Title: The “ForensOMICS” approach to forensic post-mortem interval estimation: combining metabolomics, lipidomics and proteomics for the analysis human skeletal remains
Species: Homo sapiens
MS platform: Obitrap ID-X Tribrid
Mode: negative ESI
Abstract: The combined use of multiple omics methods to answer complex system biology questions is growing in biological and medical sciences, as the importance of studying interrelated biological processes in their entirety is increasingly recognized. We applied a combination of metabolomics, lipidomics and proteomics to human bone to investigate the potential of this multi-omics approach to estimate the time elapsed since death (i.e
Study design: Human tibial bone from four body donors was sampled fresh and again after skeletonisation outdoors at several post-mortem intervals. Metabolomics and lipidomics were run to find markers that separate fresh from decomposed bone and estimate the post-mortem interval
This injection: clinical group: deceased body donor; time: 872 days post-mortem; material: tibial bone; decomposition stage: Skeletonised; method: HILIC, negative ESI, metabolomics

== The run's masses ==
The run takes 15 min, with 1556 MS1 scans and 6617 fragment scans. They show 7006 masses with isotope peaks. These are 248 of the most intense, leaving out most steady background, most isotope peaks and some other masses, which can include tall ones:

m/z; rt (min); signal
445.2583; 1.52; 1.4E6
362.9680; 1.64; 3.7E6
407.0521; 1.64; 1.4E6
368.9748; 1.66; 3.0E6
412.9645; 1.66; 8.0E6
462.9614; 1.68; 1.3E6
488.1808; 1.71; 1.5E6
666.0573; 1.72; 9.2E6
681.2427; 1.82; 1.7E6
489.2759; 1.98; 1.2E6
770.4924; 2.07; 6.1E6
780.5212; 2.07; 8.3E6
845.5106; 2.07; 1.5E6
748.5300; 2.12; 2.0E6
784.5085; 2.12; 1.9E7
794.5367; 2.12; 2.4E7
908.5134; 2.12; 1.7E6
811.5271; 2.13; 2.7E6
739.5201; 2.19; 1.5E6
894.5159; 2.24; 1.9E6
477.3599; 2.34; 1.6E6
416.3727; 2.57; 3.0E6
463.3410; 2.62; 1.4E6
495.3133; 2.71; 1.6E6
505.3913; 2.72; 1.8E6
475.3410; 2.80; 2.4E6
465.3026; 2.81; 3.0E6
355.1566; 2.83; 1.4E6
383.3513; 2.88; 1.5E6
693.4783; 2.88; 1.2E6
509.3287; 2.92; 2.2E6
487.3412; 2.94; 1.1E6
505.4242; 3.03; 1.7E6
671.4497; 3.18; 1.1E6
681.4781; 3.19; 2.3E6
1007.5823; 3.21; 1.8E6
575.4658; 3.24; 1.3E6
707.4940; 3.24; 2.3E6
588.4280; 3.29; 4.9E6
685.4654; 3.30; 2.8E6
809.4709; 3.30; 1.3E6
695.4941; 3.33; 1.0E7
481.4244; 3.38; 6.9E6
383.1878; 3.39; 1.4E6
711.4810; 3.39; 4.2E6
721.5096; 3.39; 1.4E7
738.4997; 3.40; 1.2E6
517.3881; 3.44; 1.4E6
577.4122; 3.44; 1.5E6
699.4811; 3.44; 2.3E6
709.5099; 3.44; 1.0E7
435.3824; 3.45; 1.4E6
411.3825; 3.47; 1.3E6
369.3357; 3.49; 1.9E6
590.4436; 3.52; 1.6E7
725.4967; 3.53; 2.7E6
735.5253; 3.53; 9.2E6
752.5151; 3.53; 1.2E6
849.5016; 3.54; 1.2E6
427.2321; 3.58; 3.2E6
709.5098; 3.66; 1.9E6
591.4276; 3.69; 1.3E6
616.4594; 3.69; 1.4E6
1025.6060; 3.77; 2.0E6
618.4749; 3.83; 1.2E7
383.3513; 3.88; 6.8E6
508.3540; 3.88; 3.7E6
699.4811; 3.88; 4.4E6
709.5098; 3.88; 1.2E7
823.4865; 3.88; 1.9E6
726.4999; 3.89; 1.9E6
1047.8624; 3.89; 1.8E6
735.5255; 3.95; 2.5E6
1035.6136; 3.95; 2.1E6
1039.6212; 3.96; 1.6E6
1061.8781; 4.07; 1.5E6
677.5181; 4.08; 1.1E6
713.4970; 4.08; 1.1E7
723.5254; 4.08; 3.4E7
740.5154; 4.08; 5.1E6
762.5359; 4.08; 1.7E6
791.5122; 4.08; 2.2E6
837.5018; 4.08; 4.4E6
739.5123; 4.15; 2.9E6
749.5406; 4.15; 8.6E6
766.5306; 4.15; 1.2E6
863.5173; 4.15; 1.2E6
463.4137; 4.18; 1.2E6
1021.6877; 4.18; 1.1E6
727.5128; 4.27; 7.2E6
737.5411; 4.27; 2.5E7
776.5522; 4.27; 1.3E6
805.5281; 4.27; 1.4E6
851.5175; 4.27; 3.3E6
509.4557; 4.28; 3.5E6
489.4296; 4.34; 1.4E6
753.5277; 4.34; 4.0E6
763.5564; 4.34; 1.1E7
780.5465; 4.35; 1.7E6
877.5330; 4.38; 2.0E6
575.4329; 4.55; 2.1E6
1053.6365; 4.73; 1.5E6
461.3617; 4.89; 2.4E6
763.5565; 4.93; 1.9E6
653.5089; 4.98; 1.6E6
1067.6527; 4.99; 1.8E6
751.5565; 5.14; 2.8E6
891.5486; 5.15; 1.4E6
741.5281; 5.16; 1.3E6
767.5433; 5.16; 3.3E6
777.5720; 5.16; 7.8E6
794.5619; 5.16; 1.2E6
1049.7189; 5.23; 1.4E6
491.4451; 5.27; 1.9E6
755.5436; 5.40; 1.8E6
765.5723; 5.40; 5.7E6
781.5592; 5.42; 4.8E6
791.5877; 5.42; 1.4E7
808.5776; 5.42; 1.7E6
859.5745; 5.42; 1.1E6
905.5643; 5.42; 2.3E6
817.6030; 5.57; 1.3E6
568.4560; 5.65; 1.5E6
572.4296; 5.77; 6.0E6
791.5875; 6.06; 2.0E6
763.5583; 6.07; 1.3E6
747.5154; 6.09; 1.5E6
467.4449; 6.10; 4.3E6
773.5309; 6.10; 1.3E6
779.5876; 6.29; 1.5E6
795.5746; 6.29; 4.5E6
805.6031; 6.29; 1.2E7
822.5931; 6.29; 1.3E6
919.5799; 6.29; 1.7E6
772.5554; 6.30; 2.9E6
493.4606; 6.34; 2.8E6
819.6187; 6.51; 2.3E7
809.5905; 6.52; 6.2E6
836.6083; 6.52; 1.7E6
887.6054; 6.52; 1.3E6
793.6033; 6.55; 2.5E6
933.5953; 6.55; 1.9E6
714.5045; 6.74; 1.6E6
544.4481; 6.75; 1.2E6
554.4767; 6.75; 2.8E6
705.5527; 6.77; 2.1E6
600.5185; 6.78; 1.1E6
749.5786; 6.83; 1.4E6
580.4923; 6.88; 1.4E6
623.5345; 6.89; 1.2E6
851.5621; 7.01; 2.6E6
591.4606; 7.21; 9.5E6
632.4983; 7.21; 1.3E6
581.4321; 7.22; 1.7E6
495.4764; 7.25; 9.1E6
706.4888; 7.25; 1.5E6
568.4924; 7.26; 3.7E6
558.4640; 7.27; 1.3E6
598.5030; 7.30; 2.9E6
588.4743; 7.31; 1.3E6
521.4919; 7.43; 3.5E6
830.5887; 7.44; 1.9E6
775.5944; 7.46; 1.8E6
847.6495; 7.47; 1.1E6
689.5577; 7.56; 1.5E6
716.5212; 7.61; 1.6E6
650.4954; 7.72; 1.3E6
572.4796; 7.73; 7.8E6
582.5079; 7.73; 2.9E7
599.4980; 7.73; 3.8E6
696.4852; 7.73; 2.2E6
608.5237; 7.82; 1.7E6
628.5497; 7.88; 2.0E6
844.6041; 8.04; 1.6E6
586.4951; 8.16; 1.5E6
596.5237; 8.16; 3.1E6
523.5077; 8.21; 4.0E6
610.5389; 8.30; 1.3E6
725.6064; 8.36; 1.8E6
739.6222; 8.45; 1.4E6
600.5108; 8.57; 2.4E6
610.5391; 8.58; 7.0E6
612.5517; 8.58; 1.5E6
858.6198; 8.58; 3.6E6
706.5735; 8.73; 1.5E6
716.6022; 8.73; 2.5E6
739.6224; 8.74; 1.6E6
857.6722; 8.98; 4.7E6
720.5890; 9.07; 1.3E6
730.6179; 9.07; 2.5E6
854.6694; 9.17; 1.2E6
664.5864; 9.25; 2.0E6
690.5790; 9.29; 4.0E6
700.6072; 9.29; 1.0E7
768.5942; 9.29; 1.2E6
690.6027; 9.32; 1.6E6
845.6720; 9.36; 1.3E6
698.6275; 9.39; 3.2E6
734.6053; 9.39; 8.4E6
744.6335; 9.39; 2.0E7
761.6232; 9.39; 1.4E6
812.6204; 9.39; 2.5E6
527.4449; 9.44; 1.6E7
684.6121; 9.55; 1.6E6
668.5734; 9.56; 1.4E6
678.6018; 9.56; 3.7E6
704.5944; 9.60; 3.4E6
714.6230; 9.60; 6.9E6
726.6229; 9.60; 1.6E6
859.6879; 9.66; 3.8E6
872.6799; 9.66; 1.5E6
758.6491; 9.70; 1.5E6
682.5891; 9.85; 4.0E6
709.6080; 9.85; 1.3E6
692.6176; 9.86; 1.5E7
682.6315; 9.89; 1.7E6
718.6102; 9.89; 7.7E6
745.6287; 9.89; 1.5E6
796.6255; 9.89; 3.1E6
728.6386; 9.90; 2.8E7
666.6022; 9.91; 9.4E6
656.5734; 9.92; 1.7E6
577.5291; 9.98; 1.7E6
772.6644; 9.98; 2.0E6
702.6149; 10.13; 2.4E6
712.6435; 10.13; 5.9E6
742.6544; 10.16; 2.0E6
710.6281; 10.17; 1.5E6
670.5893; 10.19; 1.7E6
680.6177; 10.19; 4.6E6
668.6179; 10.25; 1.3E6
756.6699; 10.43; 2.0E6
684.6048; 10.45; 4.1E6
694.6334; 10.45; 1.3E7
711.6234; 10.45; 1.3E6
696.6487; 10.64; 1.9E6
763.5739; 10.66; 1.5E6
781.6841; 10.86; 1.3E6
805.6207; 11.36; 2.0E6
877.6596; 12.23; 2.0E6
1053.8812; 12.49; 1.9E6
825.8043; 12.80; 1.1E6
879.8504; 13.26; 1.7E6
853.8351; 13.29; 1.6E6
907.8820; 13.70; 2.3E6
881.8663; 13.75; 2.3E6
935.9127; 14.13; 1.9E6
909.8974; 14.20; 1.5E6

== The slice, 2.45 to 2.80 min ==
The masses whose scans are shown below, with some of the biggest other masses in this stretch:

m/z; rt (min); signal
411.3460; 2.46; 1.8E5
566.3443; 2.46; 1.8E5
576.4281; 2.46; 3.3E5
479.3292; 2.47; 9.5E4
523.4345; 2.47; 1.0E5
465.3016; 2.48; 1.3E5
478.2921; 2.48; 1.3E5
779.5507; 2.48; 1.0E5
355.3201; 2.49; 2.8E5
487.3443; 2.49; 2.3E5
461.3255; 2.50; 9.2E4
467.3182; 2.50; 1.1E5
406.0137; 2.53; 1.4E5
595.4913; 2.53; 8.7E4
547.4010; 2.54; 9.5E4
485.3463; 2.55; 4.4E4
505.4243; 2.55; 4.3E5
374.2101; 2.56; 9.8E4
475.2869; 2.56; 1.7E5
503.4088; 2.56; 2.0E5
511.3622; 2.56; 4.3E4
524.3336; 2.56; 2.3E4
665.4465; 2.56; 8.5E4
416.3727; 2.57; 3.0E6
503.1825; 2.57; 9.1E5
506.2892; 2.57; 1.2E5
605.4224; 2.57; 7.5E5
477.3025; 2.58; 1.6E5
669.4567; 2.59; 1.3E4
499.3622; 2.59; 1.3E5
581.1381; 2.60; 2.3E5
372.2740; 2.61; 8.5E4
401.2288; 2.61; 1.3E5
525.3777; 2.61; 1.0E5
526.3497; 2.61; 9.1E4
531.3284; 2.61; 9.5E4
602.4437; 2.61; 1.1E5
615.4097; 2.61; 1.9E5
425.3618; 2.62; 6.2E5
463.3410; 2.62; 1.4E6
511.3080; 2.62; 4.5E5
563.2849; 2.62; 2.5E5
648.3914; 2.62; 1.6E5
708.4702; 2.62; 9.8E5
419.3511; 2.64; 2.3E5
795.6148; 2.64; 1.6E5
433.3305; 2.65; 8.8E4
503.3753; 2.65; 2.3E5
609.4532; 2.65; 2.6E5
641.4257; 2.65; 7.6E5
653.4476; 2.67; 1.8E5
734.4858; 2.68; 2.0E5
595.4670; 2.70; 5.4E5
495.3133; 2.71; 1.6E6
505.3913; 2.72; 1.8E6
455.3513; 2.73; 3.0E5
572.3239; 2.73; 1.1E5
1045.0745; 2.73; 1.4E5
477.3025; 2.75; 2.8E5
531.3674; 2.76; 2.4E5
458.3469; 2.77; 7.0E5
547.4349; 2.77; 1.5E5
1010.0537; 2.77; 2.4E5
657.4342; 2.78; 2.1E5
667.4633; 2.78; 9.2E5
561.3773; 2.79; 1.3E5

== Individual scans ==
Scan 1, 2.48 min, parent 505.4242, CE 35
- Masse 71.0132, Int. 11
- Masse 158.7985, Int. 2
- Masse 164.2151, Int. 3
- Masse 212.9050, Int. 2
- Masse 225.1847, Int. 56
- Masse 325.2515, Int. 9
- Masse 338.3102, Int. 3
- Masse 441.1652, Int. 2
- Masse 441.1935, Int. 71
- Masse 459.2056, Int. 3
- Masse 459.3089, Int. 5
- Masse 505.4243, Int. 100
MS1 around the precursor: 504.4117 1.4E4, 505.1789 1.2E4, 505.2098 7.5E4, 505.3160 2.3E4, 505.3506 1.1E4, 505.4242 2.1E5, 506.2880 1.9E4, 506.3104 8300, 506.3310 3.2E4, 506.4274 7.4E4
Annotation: Tentative composition C32H57O4-.

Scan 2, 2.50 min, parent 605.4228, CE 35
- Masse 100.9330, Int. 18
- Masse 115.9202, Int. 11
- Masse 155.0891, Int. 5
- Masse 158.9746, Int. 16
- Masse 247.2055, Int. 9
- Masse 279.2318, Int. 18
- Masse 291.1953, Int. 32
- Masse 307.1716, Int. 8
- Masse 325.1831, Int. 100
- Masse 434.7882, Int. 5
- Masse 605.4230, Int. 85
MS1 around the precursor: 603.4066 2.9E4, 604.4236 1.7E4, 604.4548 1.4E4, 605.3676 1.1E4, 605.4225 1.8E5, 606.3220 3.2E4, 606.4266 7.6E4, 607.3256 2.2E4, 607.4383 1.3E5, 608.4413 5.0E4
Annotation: No confident formula. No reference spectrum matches.

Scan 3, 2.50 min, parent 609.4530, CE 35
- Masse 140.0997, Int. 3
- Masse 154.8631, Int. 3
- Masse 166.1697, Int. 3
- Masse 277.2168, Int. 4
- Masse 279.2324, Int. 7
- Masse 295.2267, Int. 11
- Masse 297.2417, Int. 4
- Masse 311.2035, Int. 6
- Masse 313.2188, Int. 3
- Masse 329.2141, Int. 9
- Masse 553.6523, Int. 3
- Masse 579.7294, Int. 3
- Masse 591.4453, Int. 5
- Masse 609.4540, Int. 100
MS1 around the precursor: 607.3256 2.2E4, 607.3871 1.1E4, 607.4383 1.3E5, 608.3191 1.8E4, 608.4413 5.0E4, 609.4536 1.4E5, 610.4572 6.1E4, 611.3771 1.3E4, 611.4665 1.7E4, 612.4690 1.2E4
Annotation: Tentative composition C36H63O7-. What was isolated is the M+2 isotope of that ion.

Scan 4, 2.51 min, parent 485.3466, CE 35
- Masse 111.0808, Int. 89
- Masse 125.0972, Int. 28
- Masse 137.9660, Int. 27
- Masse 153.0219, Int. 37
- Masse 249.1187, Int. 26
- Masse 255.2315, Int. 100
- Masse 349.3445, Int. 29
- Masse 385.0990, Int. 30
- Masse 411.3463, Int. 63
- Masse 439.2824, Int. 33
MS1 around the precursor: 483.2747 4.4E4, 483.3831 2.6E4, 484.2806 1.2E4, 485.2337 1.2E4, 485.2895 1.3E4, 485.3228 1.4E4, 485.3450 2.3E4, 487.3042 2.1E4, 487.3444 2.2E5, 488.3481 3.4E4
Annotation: Ion C27H49O7-, likely [M-H]- of C27H50O7; structure open. A better scan would help confirm this. Estimated probability 0.92. The spectrum may be mixed.
Annotated peaks:
- 111.0808 C7H11O-
- 125.0972 C8H13O-
- 255.2315 C16H31O2-
- 411.3463 C25H47O4- (loss of C2H2O3)

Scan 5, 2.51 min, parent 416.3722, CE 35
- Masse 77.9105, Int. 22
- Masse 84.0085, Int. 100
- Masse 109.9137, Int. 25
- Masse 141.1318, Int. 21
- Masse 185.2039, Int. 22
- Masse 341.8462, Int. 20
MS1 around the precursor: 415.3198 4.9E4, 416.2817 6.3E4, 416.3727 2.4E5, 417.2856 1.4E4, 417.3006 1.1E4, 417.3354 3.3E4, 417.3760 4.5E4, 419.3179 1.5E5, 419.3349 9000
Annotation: Formula candidates: C24H50NO4- 0.16. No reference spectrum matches.

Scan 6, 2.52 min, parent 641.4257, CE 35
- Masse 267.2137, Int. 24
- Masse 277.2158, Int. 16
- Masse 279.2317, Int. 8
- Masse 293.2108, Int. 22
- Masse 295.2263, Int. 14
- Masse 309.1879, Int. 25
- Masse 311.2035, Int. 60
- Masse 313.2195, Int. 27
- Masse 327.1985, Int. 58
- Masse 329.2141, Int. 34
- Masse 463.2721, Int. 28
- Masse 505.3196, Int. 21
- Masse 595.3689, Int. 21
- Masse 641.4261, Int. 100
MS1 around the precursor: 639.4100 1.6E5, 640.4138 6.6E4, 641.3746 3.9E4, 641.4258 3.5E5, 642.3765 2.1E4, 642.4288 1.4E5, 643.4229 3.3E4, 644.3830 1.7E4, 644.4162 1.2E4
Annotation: Tentative composition C36H65O5S2-. Estimated probability 0.71.
Annotated peaks:
- 267.2137 C17H31S-
- 277.2158 C18H29O2-
- 279.2317 C18H31O2-
- 293.2108 C18H29O3-
- 295.2263 C18H31O3-
- 309.1879 C18H29O2S-
- 311.2035 C18H31O2S-
- 313.2195 C18H33O2S-
- 327.1985 C18H31O3S-
- 329.2141 C18H33O3S-
- 641.4261 precursor

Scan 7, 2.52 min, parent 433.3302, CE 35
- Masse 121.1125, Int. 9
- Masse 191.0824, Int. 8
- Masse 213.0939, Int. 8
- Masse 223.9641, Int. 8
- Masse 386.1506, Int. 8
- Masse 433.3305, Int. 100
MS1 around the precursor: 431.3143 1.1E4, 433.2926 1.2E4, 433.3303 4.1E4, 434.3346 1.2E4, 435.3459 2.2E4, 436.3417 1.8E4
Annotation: Composition C27H45O4-; not identified further. A better scan would help confirm this.

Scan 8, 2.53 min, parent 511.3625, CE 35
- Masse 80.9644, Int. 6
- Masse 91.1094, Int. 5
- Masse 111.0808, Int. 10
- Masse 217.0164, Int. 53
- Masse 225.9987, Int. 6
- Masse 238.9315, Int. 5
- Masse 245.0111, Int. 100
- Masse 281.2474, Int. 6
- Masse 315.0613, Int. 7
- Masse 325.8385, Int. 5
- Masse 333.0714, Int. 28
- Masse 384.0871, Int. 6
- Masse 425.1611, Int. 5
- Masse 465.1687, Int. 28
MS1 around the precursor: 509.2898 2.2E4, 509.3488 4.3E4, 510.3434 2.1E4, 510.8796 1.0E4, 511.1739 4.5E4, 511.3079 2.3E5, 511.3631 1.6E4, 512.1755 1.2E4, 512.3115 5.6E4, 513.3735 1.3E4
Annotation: Composition C29H51O7-; not identified further. A better scan would help confirm this. The spectrum may be mixed.

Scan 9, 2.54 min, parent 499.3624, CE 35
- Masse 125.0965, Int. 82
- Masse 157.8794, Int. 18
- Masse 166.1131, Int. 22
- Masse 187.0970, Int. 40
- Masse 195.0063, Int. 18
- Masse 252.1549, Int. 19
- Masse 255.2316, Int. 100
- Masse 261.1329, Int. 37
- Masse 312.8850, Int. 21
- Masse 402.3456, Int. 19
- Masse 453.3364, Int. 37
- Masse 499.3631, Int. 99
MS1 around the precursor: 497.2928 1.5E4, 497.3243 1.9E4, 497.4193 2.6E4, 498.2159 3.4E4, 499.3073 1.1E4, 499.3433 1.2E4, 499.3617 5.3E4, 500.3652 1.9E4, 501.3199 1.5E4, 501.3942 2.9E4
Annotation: Composition C28H51O7-; not identified further. Estimated probability 0.98. Class: Glycerolipids. A better scan would help confirm this.
Annotated peaks:
- 125.0965 C8H13O-
- 187.0970 C9H15O4-
- 255.2316 C16H31O2-
- 261.1329 C12H21O6-
- 499.3631 precursor

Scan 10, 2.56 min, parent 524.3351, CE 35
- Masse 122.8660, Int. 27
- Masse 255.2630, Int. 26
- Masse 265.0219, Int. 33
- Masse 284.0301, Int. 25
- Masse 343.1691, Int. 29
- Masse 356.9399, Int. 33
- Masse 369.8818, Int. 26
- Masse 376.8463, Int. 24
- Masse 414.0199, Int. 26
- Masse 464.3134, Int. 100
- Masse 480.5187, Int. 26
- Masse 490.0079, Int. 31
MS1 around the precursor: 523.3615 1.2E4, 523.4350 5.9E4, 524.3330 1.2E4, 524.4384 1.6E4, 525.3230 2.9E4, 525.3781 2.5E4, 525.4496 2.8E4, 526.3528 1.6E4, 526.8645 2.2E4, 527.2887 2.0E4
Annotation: Tentative composition C25H51NO8P-. A better scan would help confirm this. Some main peaks are unassigned, so the spectrum may be mixed. The spectrum may be mixed.

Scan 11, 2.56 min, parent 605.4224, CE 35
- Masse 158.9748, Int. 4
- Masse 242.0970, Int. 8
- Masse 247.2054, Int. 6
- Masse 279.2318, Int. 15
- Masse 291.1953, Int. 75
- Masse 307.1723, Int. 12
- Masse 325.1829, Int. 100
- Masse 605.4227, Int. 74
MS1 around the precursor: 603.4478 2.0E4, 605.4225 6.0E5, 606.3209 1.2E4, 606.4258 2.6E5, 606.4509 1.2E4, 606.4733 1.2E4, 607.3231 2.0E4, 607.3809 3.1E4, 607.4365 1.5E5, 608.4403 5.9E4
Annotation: Formula candidates: C36H61O5S- 0.63. Top candidate: [M-H]- of C36H62O5S. Assuming C36H61O5S-: fragments: 325.1829 C18H29O3S-, 307.1723 C18H27O2S-, 291.1953 C18H27O3-, 279.2318 C18H31O2-, 247.2054 C17H27O-. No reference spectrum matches.

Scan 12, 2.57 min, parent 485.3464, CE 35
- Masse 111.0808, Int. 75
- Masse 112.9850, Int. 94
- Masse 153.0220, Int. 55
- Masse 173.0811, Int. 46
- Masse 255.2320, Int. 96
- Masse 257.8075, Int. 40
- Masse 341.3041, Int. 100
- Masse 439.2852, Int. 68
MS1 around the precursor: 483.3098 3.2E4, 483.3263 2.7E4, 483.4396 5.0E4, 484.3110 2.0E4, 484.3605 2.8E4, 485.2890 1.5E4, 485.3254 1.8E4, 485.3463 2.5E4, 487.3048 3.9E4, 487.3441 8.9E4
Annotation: Composition C27H49O7-; not identified further. Estimated probability 0.97. Class: Glycerolipids. A better scan would help confirm this. The spectrum may be mixed.
Annotated peaks:
- 111.0808 C7H11O-
- 173.0811 C8H13O4-
- 255.2320 C16H31O2-
- 341.3041 C21H41O3-

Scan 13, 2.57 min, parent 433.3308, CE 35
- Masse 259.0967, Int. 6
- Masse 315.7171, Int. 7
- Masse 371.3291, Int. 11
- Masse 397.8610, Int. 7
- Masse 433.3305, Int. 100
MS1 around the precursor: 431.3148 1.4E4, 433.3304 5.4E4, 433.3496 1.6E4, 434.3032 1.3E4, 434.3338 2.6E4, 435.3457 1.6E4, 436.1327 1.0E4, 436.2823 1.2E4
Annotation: Composition C27H45O4-; not identified further.

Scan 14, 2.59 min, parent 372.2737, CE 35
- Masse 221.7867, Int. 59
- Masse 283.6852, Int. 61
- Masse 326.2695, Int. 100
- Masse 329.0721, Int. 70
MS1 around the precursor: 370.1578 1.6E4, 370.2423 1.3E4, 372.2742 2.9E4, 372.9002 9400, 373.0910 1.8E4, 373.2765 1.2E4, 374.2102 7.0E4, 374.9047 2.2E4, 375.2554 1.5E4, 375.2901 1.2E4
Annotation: Composition C20H38NO5-; not identified further. A better scan would help confirm this. Some main peaks are unassigned, so the spectrum may be mixed.

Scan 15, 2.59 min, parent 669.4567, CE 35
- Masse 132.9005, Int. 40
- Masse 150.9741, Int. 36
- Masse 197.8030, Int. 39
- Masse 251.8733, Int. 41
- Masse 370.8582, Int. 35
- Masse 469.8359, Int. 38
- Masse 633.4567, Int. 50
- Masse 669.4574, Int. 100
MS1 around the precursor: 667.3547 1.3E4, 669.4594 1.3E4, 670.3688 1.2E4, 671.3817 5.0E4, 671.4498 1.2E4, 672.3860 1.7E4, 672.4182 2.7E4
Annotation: Tentative composition C37H65O10-. A better scan would help confirm this.

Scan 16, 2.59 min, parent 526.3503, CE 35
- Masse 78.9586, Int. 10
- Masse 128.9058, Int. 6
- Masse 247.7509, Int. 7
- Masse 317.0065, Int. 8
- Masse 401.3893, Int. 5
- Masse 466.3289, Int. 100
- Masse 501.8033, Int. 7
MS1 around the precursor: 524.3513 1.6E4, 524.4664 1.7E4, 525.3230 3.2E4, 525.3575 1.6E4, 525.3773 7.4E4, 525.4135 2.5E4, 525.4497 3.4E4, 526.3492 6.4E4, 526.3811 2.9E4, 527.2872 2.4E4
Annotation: Ion C25H53NO8P-, likely [M+HCOO]- of C24H52NO6P; structure open. Estimated probability 0.92. Class: Glycerophospholipids. A better scan would help confirm this.
Annotated peaks:
- 78.9586 O3P-
- 466.3289 C23H49NO6P- (loss of C2H4O2)

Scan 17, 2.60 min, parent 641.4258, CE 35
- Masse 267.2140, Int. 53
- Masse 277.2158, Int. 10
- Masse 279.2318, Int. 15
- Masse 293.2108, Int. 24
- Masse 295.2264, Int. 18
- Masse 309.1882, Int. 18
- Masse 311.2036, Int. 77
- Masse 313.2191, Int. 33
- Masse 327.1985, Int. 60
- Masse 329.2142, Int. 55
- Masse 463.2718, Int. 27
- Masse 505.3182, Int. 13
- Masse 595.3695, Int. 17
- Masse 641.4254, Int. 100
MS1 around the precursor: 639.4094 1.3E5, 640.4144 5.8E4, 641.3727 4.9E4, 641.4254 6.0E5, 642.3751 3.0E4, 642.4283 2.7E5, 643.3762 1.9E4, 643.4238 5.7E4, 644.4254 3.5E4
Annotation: Tentative composition C36H65O5S2-. Estimated probability 0.71.
Annotated peaks:
- 267.2140 C17H31S-
- 277.2158 C18H29O2-
- 279.2318 C18H31O2-
- 293.2108 C18H29O3-
- 295.2264 C18H31O3-
- 309.1882 C18H29O2S-
- 311.2036 C18H31O2S-
- 313.2191 C18H33O2S-
- 327.1985 C18H31O3S-
- 329.2142 C18H33O3S-
- 641.4254 precursor

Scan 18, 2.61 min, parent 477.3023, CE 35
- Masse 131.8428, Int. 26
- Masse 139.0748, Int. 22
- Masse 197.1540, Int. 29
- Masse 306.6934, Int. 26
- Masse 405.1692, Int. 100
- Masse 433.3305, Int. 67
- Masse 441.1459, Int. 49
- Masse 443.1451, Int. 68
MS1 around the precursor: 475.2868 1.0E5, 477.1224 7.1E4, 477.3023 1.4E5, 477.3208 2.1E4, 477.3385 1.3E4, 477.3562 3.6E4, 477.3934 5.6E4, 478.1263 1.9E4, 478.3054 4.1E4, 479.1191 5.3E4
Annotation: Tentative composition C28H45O4S-. Another ion of the same compound would help confirm this. Some main peaks are unassigned, so the spectrum may be mixed. The spectrum may be mixed.

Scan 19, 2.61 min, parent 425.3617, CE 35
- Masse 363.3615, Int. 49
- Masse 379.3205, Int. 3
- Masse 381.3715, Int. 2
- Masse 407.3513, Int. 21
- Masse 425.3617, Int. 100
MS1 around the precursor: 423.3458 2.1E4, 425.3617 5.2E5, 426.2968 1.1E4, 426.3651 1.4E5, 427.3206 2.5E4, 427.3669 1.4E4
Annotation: Ion C26H49O4-, likely [M-H]- of C26H50O4; structure open. Estimated probability 0.74.
Ranked candidates for C26H50O4 [M-H]-:
- Hexacosanedioate, O=C(O)CCCCCCCCCCCCCCCCCCCCCCCCC(=O)O (7%)
- not listed (93%)
Annotated peaks:
- 363.3615 C25H47O- (loss of CH2O3)
- 379.3205 C24H43O3- (loss of C2H6O)
- 407.3513 C26H47O3- (loss of H2O)
- 425.3617 precursor

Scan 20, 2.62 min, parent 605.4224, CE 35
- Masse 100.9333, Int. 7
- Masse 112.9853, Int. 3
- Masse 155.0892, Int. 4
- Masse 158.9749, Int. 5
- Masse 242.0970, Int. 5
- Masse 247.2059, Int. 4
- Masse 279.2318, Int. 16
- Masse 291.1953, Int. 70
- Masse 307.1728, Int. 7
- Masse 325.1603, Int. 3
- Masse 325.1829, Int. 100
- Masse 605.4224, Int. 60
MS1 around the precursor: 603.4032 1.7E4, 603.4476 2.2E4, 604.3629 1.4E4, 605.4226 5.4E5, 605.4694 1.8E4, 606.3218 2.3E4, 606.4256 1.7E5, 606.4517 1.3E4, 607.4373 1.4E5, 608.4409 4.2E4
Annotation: No confident formula. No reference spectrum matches.

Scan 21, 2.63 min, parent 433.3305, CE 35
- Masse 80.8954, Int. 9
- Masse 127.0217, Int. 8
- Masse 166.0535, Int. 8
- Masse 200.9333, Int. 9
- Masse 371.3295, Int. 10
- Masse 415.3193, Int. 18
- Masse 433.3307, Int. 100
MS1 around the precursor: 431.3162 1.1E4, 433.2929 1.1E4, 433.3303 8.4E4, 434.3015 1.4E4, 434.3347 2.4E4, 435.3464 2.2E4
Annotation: Tentative composition C27H45O4-.

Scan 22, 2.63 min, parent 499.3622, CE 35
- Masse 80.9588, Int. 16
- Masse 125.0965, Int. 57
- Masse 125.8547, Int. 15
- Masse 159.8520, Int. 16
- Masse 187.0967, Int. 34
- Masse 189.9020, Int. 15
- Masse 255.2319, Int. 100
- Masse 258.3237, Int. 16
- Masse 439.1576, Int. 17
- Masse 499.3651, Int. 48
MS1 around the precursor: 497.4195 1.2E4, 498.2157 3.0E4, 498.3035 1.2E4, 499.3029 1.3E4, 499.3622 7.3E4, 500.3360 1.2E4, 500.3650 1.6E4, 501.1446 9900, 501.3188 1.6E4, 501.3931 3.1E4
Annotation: Tentative composition C28H51O7-.
Annotated peaks:
- 125.0965 C8H13O-
- 187.0967 C9H15O4-
- 255.2319 C16H31O2-
- 499.3651 precursor

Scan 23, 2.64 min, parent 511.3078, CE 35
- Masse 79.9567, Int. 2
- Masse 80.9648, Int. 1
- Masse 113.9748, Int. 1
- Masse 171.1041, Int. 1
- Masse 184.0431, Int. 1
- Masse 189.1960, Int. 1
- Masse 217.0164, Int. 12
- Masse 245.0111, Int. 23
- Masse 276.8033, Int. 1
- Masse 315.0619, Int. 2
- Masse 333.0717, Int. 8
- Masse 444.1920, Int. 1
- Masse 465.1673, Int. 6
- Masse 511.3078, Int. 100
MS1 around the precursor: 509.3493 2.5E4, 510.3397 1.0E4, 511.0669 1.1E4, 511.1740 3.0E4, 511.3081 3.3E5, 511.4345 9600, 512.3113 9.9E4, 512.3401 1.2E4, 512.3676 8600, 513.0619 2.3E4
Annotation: Tentative composition C28H47O6S-. Another ion of the same compound would help confirm this. Estimated probability 0.68.
Annotated peaks:
- 80.9648 HO3S-
- 217.0164 C8H9O5S-
- 245.0111 C9H9O6S-
- 511.3078 precursor

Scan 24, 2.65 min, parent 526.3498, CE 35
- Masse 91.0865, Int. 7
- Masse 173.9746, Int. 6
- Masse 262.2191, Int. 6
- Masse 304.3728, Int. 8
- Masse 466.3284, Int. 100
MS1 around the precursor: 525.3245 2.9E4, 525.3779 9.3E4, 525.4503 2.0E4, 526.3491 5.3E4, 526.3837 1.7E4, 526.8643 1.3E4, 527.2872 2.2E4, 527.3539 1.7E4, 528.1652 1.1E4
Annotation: Composition C25H53NO8P-; not identified further. Estimated probability 0.97. Class: Glycerophospholipids. A better scan would help confirm this.
Annotated peaks:
- 466.3284 C23H49NO6P- (loss of C2H4O2)

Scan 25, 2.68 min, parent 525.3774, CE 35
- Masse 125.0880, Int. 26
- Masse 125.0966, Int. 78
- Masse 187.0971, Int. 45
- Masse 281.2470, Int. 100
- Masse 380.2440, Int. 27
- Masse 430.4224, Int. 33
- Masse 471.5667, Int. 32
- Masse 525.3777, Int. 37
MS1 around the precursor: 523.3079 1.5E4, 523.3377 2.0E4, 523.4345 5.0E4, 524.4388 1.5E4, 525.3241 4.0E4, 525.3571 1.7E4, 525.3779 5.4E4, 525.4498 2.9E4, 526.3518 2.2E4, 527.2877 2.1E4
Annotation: Composition C30H53O7-; not identified further. Estimated probability 1.00. Class: Glycerolipids.
Annotated peaks:
- 125.0966 C8H13O-
- 187.0971 C9H15O4-
- 281.2470 C18H33O2-
- 525.3777 precursor

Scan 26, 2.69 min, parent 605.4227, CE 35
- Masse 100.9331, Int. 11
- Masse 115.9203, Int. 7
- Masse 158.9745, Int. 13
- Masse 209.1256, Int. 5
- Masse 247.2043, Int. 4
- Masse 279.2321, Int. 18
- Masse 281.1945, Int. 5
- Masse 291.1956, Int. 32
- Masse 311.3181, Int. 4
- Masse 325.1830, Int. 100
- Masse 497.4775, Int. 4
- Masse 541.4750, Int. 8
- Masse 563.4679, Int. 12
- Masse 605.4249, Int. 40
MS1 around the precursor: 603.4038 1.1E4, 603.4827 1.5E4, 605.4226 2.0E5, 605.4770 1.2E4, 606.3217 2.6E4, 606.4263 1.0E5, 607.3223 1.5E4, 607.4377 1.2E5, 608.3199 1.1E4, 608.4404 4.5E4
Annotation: No confident formula. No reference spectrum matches.

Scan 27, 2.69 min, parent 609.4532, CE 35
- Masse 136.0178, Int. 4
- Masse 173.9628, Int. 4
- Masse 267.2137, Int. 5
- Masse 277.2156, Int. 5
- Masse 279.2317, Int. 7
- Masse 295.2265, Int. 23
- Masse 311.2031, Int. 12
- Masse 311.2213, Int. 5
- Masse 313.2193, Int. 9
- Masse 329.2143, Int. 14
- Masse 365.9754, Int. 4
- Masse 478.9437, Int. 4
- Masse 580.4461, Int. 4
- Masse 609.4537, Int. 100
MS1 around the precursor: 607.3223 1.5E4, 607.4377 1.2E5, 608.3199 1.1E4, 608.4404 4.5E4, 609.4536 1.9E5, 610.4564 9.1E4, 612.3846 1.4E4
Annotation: Formula candidates: C36H65O5S- 0.76. Assuming C36H65O5S-: fragments: 329.2143 C18H33O3S-, 313.2193 C18H33O2S-, 311.2213 C18H31O4-, 311.2031 C18H31O2S-, 295.2265 C18H31O3-, 279.2317 C18H31O2-, 277.2156 C18H29O2-, 267.2137 C17H31S-. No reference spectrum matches.

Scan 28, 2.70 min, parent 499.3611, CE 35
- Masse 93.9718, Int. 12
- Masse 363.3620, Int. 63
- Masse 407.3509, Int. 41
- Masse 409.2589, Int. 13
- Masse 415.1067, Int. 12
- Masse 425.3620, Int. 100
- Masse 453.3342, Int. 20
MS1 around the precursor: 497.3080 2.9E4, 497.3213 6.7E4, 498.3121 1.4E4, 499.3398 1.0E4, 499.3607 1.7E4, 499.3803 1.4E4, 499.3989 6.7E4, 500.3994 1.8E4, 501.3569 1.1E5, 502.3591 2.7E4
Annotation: Tentative composition C28H51O7-. The spectrum may be mixed.
Annotated peaks:
- 363.3620 C25H47O-
- 407.3509 C26H47O3- (loss of C2H4O4)
- 425.3620 C26H49O4- (loss of C2H2O3)

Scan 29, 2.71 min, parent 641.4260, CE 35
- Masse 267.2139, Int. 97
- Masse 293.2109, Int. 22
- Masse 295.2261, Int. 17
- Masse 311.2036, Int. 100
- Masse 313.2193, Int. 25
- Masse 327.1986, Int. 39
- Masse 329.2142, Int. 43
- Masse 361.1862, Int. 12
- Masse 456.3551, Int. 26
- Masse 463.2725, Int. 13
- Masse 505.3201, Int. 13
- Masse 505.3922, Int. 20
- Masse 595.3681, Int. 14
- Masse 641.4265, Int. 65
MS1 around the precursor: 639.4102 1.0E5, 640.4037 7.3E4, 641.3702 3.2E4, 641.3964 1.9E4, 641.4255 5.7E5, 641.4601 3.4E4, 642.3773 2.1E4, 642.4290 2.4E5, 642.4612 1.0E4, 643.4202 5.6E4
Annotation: Tentative composition C36H65O5S2-. Estimated probability 0.71.
Annotated peaks:
- 267.2139 C17H31S-
- 293.2109 C18H29O3-
- 295.2261 C18H31O3-
- 311.2036 C18H31O2S-
- 313.2193 C18H33O2S-
- 327.1986 C18H31O3S-
- 329.2142 C18H33O3S-
- 361.1862 C18H33O3S2-
- 641.4265 precursor

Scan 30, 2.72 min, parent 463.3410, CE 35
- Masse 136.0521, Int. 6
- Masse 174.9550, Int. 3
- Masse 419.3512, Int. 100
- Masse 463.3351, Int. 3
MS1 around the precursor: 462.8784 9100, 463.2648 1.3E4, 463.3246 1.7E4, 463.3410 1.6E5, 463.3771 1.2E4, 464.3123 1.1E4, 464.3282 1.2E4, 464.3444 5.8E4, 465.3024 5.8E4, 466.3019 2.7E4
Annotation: Composition C28H47O5-; not identified further. Estimated probability 0.98.
Annotated peaks:
- 419.3512 C27H47O3- (loss of CO2)
- 463.3351 precursor

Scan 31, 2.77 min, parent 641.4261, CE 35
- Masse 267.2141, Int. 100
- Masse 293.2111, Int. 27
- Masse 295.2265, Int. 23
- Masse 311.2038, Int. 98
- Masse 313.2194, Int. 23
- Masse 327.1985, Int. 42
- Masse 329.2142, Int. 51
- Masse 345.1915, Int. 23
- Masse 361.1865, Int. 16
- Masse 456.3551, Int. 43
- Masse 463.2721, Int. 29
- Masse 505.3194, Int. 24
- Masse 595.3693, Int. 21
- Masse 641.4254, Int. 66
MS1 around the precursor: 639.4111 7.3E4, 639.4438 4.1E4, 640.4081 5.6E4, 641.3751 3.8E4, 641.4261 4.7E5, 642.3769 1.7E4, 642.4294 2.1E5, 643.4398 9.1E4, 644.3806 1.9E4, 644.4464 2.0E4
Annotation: Tentative composition C36H65O5S2-. Estimated probability 0.71.
Annotated peaks:
- 267.2141 C17H31S-
- 293.2111 C18H29O3-
- 295.2265 C18H31O3-
- 311.2038 C18H31O2S-
- 313.2194 C18H33O2S-
- 327.1985 C18H31O3S-
- 329.2142 C18H33O3S-
- 345.1915 C18H33O2S2-
- 361.1865 C18H33O3S2-
- 641.4254 precursor

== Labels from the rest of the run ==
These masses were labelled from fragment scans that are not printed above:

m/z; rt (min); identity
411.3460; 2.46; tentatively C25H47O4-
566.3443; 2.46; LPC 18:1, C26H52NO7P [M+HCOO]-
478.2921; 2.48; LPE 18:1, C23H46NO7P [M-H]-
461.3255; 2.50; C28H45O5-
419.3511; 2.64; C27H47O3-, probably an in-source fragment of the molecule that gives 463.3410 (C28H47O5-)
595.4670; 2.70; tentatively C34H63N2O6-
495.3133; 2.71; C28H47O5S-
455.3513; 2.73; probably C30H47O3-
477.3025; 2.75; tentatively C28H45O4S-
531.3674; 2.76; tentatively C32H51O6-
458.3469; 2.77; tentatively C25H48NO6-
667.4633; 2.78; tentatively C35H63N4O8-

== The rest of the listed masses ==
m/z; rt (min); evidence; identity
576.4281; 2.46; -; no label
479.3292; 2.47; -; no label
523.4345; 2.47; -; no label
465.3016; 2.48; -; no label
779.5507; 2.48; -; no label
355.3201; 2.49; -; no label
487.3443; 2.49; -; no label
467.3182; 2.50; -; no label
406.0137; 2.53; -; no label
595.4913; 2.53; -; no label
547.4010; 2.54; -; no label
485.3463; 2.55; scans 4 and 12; probably C27H50O7 [M-H]- (the spectrum may be mixed)
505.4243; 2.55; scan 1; tentatively C32H57O4-
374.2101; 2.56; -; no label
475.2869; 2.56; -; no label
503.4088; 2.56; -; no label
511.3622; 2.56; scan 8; probably C29H51O7- (the spectrum may be mixed)
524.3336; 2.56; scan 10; tentatively C25H51NO8P- (the spectrum may be mixed)
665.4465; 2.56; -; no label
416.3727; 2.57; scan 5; no label
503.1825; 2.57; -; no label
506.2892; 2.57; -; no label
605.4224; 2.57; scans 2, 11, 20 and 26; no label
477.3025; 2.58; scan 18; tentatively C28H45O4S- (the spectrum may be mixed)
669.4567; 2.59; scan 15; tentatively C37H65O10-
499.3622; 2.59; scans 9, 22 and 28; probably C28H51O7-
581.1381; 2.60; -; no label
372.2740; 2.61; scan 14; probably C20H38NO5- (the spectrum may be mixed)
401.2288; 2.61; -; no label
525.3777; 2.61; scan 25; C30H53O7-
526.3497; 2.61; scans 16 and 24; probably C24H52NO6P [M+HCOO]-
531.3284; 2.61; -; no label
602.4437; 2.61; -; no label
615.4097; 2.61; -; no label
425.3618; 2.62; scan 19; probably C26H50O4 [M-H]-
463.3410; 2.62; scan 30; C28H47O5-
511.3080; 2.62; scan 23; tentatively C28H47O6S-
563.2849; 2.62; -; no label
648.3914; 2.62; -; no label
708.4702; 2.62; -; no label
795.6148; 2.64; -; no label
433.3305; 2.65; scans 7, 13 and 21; probably C27H45O4-
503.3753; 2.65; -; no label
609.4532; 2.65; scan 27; no label
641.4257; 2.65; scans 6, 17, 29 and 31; tentatively C36H65O5S2-
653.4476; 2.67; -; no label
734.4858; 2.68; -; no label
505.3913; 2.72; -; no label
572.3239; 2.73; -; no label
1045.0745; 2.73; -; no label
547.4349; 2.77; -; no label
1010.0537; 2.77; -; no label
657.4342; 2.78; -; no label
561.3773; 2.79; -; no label